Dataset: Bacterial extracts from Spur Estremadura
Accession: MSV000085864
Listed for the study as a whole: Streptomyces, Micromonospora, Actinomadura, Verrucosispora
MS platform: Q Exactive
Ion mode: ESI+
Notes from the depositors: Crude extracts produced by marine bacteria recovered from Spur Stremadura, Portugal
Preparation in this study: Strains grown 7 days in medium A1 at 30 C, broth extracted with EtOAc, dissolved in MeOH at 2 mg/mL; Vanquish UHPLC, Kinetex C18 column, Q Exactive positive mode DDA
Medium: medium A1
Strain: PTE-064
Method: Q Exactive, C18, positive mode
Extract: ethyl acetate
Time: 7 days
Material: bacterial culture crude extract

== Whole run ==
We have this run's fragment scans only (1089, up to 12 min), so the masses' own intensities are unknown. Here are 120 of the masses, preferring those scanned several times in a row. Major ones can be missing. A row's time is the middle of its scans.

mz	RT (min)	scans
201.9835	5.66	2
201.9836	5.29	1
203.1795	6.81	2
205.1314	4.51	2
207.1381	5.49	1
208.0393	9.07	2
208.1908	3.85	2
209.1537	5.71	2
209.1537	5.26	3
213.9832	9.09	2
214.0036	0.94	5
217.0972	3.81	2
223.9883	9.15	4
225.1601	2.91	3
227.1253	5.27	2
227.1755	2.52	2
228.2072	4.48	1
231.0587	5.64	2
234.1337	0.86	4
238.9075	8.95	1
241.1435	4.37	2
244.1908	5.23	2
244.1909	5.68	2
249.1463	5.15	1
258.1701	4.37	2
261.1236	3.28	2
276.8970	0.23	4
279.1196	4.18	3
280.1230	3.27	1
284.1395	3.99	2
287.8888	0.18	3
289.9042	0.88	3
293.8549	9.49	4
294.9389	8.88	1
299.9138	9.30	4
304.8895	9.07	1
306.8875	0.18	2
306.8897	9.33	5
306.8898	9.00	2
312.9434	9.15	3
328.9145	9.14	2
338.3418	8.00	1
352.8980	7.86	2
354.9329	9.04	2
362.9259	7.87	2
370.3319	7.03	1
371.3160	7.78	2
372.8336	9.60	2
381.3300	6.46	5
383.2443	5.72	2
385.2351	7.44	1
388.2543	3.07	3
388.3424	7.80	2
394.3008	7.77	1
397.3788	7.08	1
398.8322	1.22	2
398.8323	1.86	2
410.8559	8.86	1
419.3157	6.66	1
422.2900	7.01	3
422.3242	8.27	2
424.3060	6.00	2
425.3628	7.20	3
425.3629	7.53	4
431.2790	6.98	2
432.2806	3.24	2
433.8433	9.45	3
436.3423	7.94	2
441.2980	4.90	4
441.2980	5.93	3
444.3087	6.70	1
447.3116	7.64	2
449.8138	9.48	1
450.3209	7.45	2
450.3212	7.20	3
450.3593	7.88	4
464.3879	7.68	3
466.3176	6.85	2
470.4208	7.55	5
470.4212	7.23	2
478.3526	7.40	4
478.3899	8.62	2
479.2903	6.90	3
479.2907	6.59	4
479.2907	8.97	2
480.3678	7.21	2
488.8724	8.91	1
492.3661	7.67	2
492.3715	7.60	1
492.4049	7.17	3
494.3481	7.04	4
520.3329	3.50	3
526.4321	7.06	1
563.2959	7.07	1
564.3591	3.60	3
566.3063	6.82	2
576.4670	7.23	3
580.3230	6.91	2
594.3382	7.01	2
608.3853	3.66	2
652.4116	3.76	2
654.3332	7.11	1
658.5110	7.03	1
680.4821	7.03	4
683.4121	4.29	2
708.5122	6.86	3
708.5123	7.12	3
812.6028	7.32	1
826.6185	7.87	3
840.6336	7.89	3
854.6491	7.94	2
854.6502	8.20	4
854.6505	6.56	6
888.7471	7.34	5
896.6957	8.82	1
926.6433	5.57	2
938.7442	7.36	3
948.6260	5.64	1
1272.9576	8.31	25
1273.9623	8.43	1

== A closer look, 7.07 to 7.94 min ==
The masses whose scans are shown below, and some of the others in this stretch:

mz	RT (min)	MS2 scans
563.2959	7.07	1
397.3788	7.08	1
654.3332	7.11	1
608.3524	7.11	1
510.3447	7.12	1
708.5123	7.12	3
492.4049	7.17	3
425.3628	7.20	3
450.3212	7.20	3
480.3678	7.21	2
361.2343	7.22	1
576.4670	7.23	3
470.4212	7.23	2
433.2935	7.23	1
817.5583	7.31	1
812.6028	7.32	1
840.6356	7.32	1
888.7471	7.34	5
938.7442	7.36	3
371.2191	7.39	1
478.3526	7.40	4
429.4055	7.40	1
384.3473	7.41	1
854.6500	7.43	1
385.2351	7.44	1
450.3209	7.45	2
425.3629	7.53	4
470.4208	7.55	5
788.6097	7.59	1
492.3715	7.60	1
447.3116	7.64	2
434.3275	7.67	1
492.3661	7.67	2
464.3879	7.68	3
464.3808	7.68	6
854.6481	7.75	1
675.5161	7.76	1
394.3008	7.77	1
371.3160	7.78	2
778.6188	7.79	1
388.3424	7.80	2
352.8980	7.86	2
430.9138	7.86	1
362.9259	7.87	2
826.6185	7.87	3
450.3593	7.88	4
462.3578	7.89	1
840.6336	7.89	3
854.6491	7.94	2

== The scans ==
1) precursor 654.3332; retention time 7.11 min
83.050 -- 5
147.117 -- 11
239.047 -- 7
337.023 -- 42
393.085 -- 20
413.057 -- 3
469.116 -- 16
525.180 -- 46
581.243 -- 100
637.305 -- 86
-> [M+NH4]+ of C33H50O8P2; best candidate, uncertain: CC(C)(C)c1ccc(OP2(=O)OCC3(CO2)COP(=O)(Oc2ccc(C(C)(C)C)cc2C(C)(C)C)OC3)c(C(C)(C)C)c1.
Candidates for C33H50O8P2 [M+NH4]+, with the chance of each:
- CC(C)(C)c1ccc(OP2(=O)OCC3(CO2)COP(=O)(Oc2ccc(C(C)(C)C)cc2C(C)(C)C)OC3)c(C(C)(C)C)c1 66%
- none of these 34%
Peak formulas, by exact mass:
- m/z 83.050 C5H7O+
- m/z 147.117 C11H15+
- m/z 239.047 C11H12O4P+
- m/z 337.023 C11H15O8P2+
- m/z 525.180 C25H35O8P2+ loss of C8H19N
- m/z 581.243 C29H43O8P2+ loss of C4H11N
- m/z 637.305 C33H51O8P2+ loss of NH3

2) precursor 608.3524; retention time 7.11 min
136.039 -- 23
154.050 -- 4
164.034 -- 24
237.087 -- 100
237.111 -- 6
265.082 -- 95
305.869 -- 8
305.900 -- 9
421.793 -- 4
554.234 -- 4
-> Best ion formula, uncertain: C31H50N3O9+. A better scan would help confirm this.
Peak formulas, by exact mass:
- m/z 136.039 C7H6NO2+
- m/z 154.050 C7H8NO3+
- m/z 164.034 C8H6NO3+
- m/z 237.087 C11H13N2O4+
- m/z 265.082 C12H13N2O5+

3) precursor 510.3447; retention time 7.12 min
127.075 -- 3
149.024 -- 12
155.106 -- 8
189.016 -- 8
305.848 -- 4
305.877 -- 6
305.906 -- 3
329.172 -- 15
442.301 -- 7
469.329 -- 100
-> Best ion formula, uncertain: C28H48NO7+. A better scan would help confirm this. Some main peaks are unassigned, so the spectrum may be mixed.

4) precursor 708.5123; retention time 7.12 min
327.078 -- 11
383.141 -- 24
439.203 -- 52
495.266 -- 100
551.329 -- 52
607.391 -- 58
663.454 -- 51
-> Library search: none. Ranked ion formulas (unconfirmed): C44H71NO4P+, score 0.13. Losses from the precursor: C2H7N to 663.454.

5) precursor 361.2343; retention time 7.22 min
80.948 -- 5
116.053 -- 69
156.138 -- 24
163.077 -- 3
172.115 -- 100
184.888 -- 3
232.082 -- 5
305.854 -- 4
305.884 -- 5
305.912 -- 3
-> Best ion formula, uncertain: C18H37N2OS2+.
Candidates for C18H36N2OS2 [M+H]+, with the chance of each:
- CCCCN(CCCC)C(=S)OC(=S)N(CCCC)CCCC (in silico) 14%
- none of these 86%
Peak formulas, by exact mass:
- m/z 116.053 C5H10NS+
- m/z 156.138 C9H18NO+
- m/z 172.115 C9H18NS+ loss of C9H19NOS
- m/z 232.082 C10H18NOS2+ loss of C8H19N

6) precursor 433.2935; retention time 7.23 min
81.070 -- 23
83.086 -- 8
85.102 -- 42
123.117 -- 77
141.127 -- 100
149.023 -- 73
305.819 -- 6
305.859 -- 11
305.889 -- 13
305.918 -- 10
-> Ion C26H41O5+, likely [M+H]+ of C26H40O5; structure open.
Peak formulas, by exact mass:
- m/z 81.070 C6H9+
- m/z 83.086 C6H11+
- m/z 85.102 C6H13+
- m/z 123.117 C9H15+
- m/z 141.127 C9H17O+
- m/z 149.023 C8H5O3+

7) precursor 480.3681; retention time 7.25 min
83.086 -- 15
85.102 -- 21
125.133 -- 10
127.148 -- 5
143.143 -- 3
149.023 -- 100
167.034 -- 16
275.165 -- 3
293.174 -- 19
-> Ion C28H50NO5+, likely [M+NH4]+ of C28H46O5; structure open. Likely class: Benzene and substituted derivatives.
Peak formulas, by exact mass:
- m/z 83.086 C6H11+
- m/z 85.102 C6H13+
- m/z 125.133 C9H17+
- m/z 127.148 C9H19+
- m/z 149.023 C8H5O3+
- m/z 167.034 C8H7O4+
- m/z 293.174 C17H25O4+ loss of C11H25NO

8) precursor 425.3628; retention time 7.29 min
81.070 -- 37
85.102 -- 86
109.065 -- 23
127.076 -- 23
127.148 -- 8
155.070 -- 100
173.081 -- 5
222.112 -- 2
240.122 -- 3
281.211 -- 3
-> [M+H]+ of C26H48O4, probably DINCH, CC(C)CCCCCCOC(=O)C1CCCCC1C(=O)OCCCCCCC(C)C.
Candidates for C26H48O4 [M+H]+, with the chance of each:
- DINCH, CC(C)CCCCCCOC(=O)C1CCCCC1C(=O)OCCCCCCC(C)C 82%
- dinonyl cyclohexane-1,2-dicarboxylate, CCCCCCCCCOC(=O)C1CCCCC1C(=O)OCCCCCCCCC 4%
- none of these 14%
Peak formulas, by exact mass:
- m/z 81.070 C6H9+
- m/z 85.102 C6H13+
- m/z 109.065 C7H9O+
- m/z 127.076 C7H11O2+
- m/z 127.148 C9H19+
- m/z 155.070 C8H11O3+
- m/z 173.081 C8H13O4+

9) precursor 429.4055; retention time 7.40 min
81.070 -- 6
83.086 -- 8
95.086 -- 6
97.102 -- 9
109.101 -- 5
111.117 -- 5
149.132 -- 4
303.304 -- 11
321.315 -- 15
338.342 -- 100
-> Best ion formula, uncertain: C25H53N2O3+.
Peak formulas, by exact mass:
- m/z 81.070 C6H9+
- m/z 83.086 C6H11+
- m/z 95.086 C7H11+
- m/z 97.102 C7H13+
- m/z 109.101 C8H13+
- m/z 111.117 C8H15+
- m/z 149.132 C11H17+
- m/z 303.304 C22H39+
- m/z 321.315 C22H41O+
- m/z 338.342 C22H44NO+ loss of C3H9NO2

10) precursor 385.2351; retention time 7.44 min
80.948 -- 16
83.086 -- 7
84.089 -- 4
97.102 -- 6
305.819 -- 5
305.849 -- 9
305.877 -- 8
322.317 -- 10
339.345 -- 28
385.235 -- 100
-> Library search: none. No formula scored well. By mass alone: 97.102 C7H13+, 83.086 C6H11+.

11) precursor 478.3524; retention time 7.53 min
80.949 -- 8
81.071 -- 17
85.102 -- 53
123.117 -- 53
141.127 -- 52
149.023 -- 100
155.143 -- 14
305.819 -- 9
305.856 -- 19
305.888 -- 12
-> Best ion formula, uncertain: C28H48NO5+.
Peak formulas, by exact mass:
- m/z 81.071 C6H9+
- m/z 85.102 C6H13+
- m/z 123.117 C9H15+
- m/z 141.127 C9H17O+
- m/z 149.023 C8H5O3+
- m/z 155.143 C10H19O+

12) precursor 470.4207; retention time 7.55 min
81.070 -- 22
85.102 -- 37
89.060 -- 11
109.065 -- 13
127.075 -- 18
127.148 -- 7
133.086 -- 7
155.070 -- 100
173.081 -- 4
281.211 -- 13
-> Ion C28H56NO4+, likely [M+NH4]+ of C28H52O4; structure open. Likely class: Fatty Acyls.
Candidates for C28H52O4 [M+NH4]+, with the chance of each:
- CC(C)CCCCCCCCOC(=O)C1CCCCC1C(=O)OCCCCCCC(C)C 21%
- bis(8-methylnonyl) cyclohexane-1,2-dicarboxylate, CC(C)CCCCCCCOC(=O)C1CCCCC1C(=O)OCCCCCCCC(C)C 11%
- 1-O-nonyl 2-O-undecyl cyclohexane-1,2-dicarboxylate, CCCCCCCCCCCOC(=O)C1CCCCC1C(=O)OCCCCCCCCC 5%
- CCCCCCCCCCCOC(=O)C1CCCCC1C(=O)OCCCCCCC(C)C 4%
- none of these 59%
Peak formulas, by exact mass:
- m/z 81.070 C6H9+
- m/z 85.102 C6H13+
- m/z 109.065 C7H9O+
- m/z 127.075 C7H11O2+
- m/z 127.148 C9H19+
- m/z 155.070 C8H11O3+

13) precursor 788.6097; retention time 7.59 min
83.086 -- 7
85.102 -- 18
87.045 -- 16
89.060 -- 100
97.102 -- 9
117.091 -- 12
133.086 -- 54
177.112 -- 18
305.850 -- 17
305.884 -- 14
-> Tentatively CCCCCCCCCCCCCCCCOCCOCCOCCOCCOCCOCCOCCOCCOCCOCCOCCOCCO or a related isomer (C40H82O13, [M+NH4]+). Likely class: Organooxygen compounds.
Candidates for C40H82O13 [M+NH4]+, with the chance of each:
- CCCCCCCCCCCCCCCCOCCOCCOCCOCCOCCOCCOCCOCCOCCOCCOCCOCCO 38%
- CCCCCCCCC(CCCCCC)COCCOCCOCCOCCOCCOCCOCCOCCOCCOCCOCCOCCO 5%
- CCCCCCCCCCCCC(CC)COCCOCCOCCOCCOCCOCCOCCOCCOCCOCCOCCOCCO 4%
- none of these 53%
Peak formulas, by exact mass:
- m/z 83.086 C6H11+
- m/z 85.102 C6H13+
- m/z 87.045 C4H7O2+
- m/z 89.060 C4H9O2+
- m/z 97.102 C7H13+
- m/z 117.091 C6H13O2+
- m/z 133.086 C6H13O3+
- m/z 177.112 C8H17O4+

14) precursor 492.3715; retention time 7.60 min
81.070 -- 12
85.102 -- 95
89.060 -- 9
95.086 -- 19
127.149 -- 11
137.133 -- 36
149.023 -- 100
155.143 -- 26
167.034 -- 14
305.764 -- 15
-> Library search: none. No formula scored well. By mass alone: 167.034 C8H7O4+, 155.143 C10H19O+, 137.133 C10H17+, 127.149 C9H19+, 95.086 C7H11+, 89.060 C4H9O2+, 81.070 C6H9+.

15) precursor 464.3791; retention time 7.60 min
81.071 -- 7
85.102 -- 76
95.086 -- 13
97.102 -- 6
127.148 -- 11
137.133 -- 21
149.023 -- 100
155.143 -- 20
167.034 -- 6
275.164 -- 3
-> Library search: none. No formula scored well. By mass alone: 155.143 C10H19O+, 137.133 C10H17+, 127.148 C9H19+, 97.102 C7H13+, 95.086 C7H11+.

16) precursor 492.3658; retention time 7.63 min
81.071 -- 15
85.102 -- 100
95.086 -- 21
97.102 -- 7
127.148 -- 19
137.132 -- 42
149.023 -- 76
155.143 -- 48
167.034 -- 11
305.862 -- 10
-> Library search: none. No formula scored well. By mass alone: 155.143 C10H19O+, 137.132 C10H17+, 127.148 C9H19+, 97.102 C7H13+, 95.086 C7H11+.

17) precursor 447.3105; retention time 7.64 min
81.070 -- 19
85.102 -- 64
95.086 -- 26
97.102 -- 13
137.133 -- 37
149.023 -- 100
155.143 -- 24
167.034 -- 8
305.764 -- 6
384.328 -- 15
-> Ion C27H43O5+, likely [M+H]+ of C27H42O5; structure open.
Peak formulas, by exact mass:
- m/z 81.070 C6H9+
- m/z 85.102 C6H13+
- m/z 95.086 C7H11+
- m/z 97.102 C7H13+
- m/z 137.133 C10H17+
- m/z 149.023 C8H5O3+
- m/z 155.143 C10H19O+
- m/z 167.034 C8H7O4+

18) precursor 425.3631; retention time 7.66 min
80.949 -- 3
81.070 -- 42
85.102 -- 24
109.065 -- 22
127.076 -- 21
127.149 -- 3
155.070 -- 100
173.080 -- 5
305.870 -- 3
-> [M+H]+ of C26H48O4, probably DINCH, CC(C)CCCCCCOC(=O)C1CCCCC1C(=O)OCCCCCCC(C)C.
Candidates for C26H48O4 [M+H]+, with the chance of each:
- DINCH, CC(C)CCCCCCOC(=O)C1CCCCC1C(=O)OCCCCCCC(C)C 82%
- dinonyl cyclohexane-1,2-dicarboxylate, CCCCCCCCCOC(=O)C1CCCCC1C(=O)OCCCCCCCCC 4%
- none of these 14%
Peak formulas, by exact mass:
- m/z 81.070 C6H9+
- m/z 85.102 C6H13+
- m/z 109.065 C7H9O+
- m/z 127.076 C7H11O2+
- m/z 155.070 C8H11O3+
- m/z 173.080 C8H13O4+

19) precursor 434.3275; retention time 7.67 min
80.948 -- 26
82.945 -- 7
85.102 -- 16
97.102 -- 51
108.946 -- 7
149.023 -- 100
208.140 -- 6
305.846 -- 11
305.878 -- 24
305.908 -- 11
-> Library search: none. Ranked ion formulas (unconfirmed): C26H44NO4+, score 0.56. If right, neutral C26H43NO4, [M+H]+. Under C26H44NO4+: fragments: 149.023 C8H5O3+, 97.102 C7H13+, 85.102 C6H13+.

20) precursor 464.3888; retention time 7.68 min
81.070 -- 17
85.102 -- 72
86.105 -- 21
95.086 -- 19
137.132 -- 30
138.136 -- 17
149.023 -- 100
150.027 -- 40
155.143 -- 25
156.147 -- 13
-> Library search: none. No formula scored well. By mass alone: 155.143 C10H19O+, 137.132 C10H17+, 95.086 C7H11+.

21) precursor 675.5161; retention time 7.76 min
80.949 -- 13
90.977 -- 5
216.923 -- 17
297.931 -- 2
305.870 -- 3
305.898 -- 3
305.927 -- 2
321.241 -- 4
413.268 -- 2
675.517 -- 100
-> Likely inorganic or metal-containing ion.

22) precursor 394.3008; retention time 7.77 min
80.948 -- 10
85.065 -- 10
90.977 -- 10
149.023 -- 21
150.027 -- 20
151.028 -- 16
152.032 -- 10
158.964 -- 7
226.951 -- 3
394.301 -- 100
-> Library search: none. No formula scored well. By mass alone: 149.023 C8H5O3+, 85.065 C5H9O+. Commonly read as 149.023 (phthalate), though other structures fit.

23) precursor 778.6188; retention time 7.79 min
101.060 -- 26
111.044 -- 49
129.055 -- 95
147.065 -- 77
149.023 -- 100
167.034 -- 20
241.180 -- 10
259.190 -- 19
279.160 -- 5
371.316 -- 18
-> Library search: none. No formula scored well. By mass alone: 147.065 C6H11O4+, 129.055 C6H9O3+, 111.044 C6H7O2+, 101.060 C5H9O2+.

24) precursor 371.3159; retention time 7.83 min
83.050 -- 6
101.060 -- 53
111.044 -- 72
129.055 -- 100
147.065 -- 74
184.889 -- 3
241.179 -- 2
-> Putatively Di(2-ethylhexyl) adipate (C22H42O4, [M+H]+): C(C)CCC(CC)COC(=O)CCCCC(=O)OCC(CC)CCCC.
Peak formulas, by exact mass:
- m/z 83.050 C5H7O+
- m/z 101.060 C5H9O2+
- m/z 111.044 C6H7O2+
- m/z 129.055 C6H9O3+
- m/z 147.065 C6H11O4+
- m/z 241.179 C14H25O3+ loss of C8H18O

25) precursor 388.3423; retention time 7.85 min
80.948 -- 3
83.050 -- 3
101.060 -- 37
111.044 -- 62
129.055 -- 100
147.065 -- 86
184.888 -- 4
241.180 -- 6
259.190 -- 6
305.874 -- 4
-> Elutes with scan 24, and the two masses fit one molecule, C22H42O4, as [M+H]+ there and [M+NH4]+ here. Di(2-ethylhexyl) adipate, CCCCC(CC)COC(=O)CCCCC(=O)OCC(CC)CCCC; C22H42O4, [M+NH4]+. No standard was run. Likely class: Fatty Acyls.
Candidates for C22H42O4 [M+NH4]+, with the chance of each:
- Di(2-ethylhexyl) adipate, CCCCC(CC)COC(=O)CCCCC(=O)OCC(CC)CCCC 90%
- none of these 10%
Peak formulas, by exact mass:
- m/z 101.060 C5H9O2+
- m/z 111.044 C6H7O2+
- m/z 129.055 C6H9O3+
- m/z 147.065 C6H11O4+
- m/z 259.190 C14H27O4+ loss of C8H19N

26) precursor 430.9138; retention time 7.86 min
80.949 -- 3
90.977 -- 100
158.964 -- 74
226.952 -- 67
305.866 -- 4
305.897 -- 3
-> Likely salt cluster ion.

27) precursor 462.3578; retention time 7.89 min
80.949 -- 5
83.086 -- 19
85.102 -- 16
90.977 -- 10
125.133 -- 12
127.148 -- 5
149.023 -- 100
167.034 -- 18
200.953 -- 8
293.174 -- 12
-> Ion C28H48NO4+, likely [M+NH4]+ of C28H44O4; structure open.
Peak formulas, by exact mass:
- m/z 83.086 C6H11+
- m/z 85.102 C6H13+
- m/z 125.133 C9H17+
- m/z 127.148 C9H19+
- m/z 149.023 C8H5O3+
- m/z 167.034 C8H7O4+
- m/z 293.174 C17H25O4+ loss of C11H23N

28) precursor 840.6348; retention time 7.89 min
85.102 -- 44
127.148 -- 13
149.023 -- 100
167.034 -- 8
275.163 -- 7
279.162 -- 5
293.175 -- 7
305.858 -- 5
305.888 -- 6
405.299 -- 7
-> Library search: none. No formula scored well. By mass alone: 167.034 C8H7O4+, 127.148 C9H19+.

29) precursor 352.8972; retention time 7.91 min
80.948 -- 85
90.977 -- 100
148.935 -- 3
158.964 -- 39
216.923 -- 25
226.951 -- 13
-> Likely inorganic or metal-containing ion.

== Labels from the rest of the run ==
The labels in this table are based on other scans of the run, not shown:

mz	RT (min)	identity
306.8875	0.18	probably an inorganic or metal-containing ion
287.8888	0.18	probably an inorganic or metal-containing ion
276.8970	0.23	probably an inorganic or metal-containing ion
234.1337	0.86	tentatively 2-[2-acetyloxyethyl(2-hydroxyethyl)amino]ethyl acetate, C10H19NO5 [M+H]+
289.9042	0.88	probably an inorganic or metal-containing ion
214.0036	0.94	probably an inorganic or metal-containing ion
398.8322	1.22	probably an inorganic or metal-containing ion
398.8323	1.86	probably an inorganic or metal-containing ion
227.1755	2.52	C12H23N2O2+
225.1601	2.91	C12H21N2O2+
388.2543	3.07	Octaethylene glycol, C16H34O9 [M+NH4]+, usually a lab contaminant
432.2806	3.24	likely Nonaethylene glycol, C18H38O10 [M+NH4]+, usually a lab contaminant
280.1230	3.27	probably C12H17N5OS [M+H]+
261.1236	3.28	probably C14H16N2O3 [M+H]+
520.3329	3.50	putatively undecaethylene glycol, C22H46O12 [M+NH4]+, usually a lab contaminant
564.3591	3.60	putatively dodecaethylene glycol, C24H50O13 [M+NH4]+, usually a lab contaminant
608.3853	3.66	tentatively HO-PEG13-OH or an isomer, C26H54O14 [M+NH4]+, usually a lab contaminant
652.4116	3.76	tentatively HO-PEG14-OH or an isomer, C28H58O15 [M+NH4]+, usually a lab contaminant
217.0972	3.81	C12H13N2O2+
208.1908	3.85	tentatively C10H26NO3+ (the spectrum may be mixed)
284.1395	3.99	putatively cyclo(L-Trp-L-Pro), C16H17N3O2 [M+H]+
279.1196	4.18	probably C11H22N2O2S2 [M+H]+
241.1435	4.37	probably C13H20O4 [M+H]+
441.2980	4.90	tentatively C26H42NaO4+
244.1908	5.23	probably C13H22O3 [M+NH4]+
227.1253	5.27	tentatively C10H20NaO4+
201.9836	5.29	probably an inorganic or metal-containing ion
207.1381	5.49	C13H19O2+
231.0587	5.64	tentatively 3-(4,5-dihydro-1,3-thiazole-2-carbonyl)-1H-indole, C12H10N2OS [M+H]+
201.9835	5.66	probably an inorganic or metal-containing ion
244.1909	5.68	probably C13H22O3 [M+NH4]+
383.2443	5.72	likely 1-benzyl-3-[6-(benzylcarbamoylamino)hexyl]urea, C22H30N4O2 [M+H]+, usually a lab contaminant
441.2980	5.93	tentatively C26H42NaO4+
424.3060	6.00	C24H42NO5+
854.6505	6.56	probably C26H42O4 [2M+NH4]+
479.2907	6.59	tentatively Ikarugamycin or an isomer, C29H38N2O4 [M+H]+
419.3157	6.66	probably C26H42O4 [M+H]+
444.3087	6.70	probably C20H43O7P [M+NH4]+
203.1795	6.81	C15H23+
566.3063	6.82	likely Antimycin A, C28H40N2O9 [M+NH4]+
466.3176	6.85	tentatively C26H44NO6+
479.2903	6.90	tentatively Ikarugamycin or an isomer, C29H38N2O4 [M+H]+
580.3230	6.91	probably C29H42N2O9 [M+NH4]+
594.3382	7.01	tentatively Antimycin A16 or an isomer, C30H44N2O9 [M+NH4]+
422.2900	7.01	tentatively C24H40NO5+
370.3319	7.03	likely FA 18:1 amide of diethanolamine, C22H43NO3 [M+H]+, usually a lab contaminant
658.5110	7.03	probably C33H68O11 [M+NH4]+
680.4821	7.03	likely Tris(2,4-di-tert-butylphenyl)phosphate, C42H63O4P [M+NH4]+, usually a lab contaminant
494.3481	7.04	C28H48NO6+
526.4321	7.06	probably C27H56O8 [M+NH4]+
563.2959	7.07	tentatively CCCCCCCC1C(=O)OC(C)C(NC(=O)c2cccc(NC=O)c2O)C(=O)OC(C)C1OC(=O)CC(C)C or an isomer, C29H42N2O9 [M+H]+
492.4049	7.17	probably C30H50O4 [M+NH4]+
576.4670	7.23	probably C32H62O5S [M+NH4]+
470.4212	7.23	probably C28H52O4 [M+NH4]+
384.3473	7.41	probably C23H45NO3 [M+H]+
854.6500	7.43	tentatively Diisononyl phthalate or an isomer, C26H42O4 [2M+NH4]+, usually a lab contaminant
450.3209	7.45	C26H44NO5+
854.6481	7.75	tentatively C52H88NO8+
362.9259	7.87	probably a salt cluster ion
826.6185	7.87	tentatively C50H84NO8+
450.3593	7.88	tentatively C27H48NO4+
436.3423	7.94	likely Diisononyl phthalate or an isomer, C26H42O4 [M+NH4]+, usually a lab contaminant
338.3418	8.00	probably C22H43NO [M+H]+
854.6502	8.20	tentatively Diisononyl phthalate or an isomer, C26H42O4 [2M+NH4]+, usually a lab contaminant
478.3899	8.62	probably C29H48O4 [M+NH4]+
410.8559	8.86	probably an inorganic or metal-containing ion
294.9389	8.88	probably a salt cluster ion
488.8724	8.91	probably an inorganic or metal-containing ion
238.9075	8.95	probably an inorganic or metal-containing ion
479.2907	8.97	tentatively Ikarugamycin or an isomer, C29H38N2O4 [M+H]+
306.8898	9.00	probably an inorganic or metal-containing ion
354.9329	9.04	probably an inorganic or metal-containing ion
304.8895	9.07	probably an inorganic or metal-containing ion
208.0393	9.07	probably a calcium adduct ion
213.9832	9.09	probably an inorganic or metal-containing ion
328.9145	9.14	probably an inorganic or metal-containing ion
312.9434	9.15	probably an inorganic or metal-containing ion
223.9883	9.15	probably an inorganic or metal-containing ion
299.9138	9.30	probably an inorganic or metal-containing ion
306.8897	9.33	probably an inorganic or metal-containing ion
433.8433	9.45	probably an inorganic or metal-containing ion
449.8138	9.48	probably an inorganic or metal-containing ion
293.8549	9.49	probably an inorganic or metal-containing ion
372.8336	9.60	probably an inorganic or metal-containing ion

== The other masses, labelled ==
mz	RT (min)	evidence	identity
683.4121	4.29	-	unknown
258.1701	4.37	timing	probably [M+NH4]+ of the molecule that gives 241.1435 (C13H20O4)
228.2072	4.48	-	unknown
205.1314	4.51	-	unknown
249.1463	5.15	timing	probably [M+Na]+ of the molecule that gives 244.1908 (C13H22O3)
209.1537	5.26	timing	probably [M+H-H2O]+ of the molecule that gives 244.1908 (C13H22O3)
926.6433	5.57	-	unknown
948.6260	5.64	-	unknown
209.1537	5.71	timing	probably [M+H-H2O]+ of the molecule that gives 244.1909 (C13H22O3)
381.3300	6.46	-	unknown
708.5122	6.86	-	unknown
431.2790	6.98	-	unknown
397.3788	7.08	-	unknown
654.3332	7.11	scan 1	tentatively CC(C)(C)c1ccc(OP2(=O)OCC3(CO2)COP(=O)(Oc2ccc(C(C)(C)C)cc2C(C)(C)C)OC3)c(C(C)(C)C)c1, C33H50O8P2 [M+NH4]+, usually a lab contaminant
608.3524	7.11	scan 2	tentatively C31H50N3O9+
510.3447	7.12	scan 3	tentatively C28H48NO7+ (the spectrum may be mixed)
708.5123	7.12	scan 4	unknown
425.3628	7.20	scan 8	likely DINCH, C26H48O4 [M+H]+, usually a lab contaminant
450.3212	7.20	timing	probably [M+NH4]+ of the molecule that gives 433.2935 (C26H40O5)
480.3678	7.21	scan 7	probably C28H46O5 [M+NH4]+
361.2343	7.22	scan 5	tentatively C18H37N2OS2+
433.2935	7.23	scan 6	probably C26H40O5 [M+H]+
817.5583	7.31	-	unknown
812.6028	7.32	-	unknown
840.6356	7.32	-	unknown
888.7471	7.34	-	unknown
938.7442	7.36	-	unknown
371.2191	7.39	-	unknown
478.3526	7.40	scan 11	tentatively C28H48NO5+
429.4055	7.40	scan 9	tentatively C25H53N2O3+
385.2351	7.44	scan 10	unknown
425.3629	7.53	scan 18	likely DINCH, C26H48O4 [M+H]+, usually a lab contaminant
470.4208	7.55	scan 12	probably C28H52O4 [M+NH4]+
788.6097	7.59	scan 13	tentatively CCCCCCCCCCCCCCCCOCCOCCOCCOCCOCCOCCOCCOCCOCCOCCOCCOCCO or an isomer, C40H82O13 [M+NH4]+, usually a lab contaminant
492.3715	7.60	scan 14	unknown
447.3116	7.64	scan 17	probably C27H42O5 [M+H]+
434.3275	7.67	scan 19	unknown
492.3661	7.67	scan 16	unknown
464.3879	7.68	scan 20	unknown
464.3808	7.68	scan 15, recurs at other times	unknown (perhaps background, or a peak's tail)
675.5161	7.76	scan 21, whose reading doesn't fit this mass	unknown
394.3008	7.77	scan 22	unknown
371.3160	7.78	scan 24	putatively Di(2-ethylhexyl) adipate, C22H42O4 [M+H]+, usually a lab contaminant
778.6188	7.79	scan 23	unknown
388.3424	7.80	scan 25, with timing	probably [M+NH4]+ of the molecule that gives 371.3160 (putatively Di(2-ethylhexyl) adipate), usually a lab contaminant
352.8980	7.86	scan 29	probably an inorganic or metal-containing ion
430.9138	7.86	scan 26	probably a salt cluster ion
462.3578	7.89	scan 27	probably C28H44O4 [M+NH4]+
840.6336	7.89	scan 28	unknown
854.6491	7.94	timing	probably [2M+NH4]+ of the molecule that gives 436.3423 (likely Diisononyl phthalate or an isomer), usually a lab contaminant
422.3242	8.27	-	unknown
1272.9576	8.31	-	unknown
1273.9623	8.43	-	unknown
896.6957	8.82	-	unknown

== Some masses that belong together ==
- At 4.37 min, 2 masses probably come from one molecule, C13H20O4: 241.1435 [M+H]+ and 258.1701 [M+NH4]+.
- At 5.23 min, 3 masses probably come from one molecule, C13H22O3: 244.1908 [M+NH4]+, 249.1463 [M+Na]+ and 209.1537 [M+H-H2O]+.
- At 5.68 min, 2 masses probably come from one molecule, C13H22O3: 244.1909 [M+NH4]+ and 209.1537 [M+H-H2O]+.
- At 7.23 min, 2 masses probably come from one molecule, C26H40O5: 433.2935 [M+H]+ and 450.3212 [M+NH4]+.
- At 7.78 min, 2 masses probably come from one molecule, putatively Di(2-ethylhexyl) adipate (C22H42O4), usually a lab contaminant: 371.3160 [M+H]+ and 388.3424 [M+NH4]+.
- At 7.94 min, 2 masses probably come from one molecule, likely Diisononyl phthalate or an isomer (C26H42O4), usually a lab contaminant: 436.3423 [M+NH4]+ and 854.6491 [2M+NH4]+.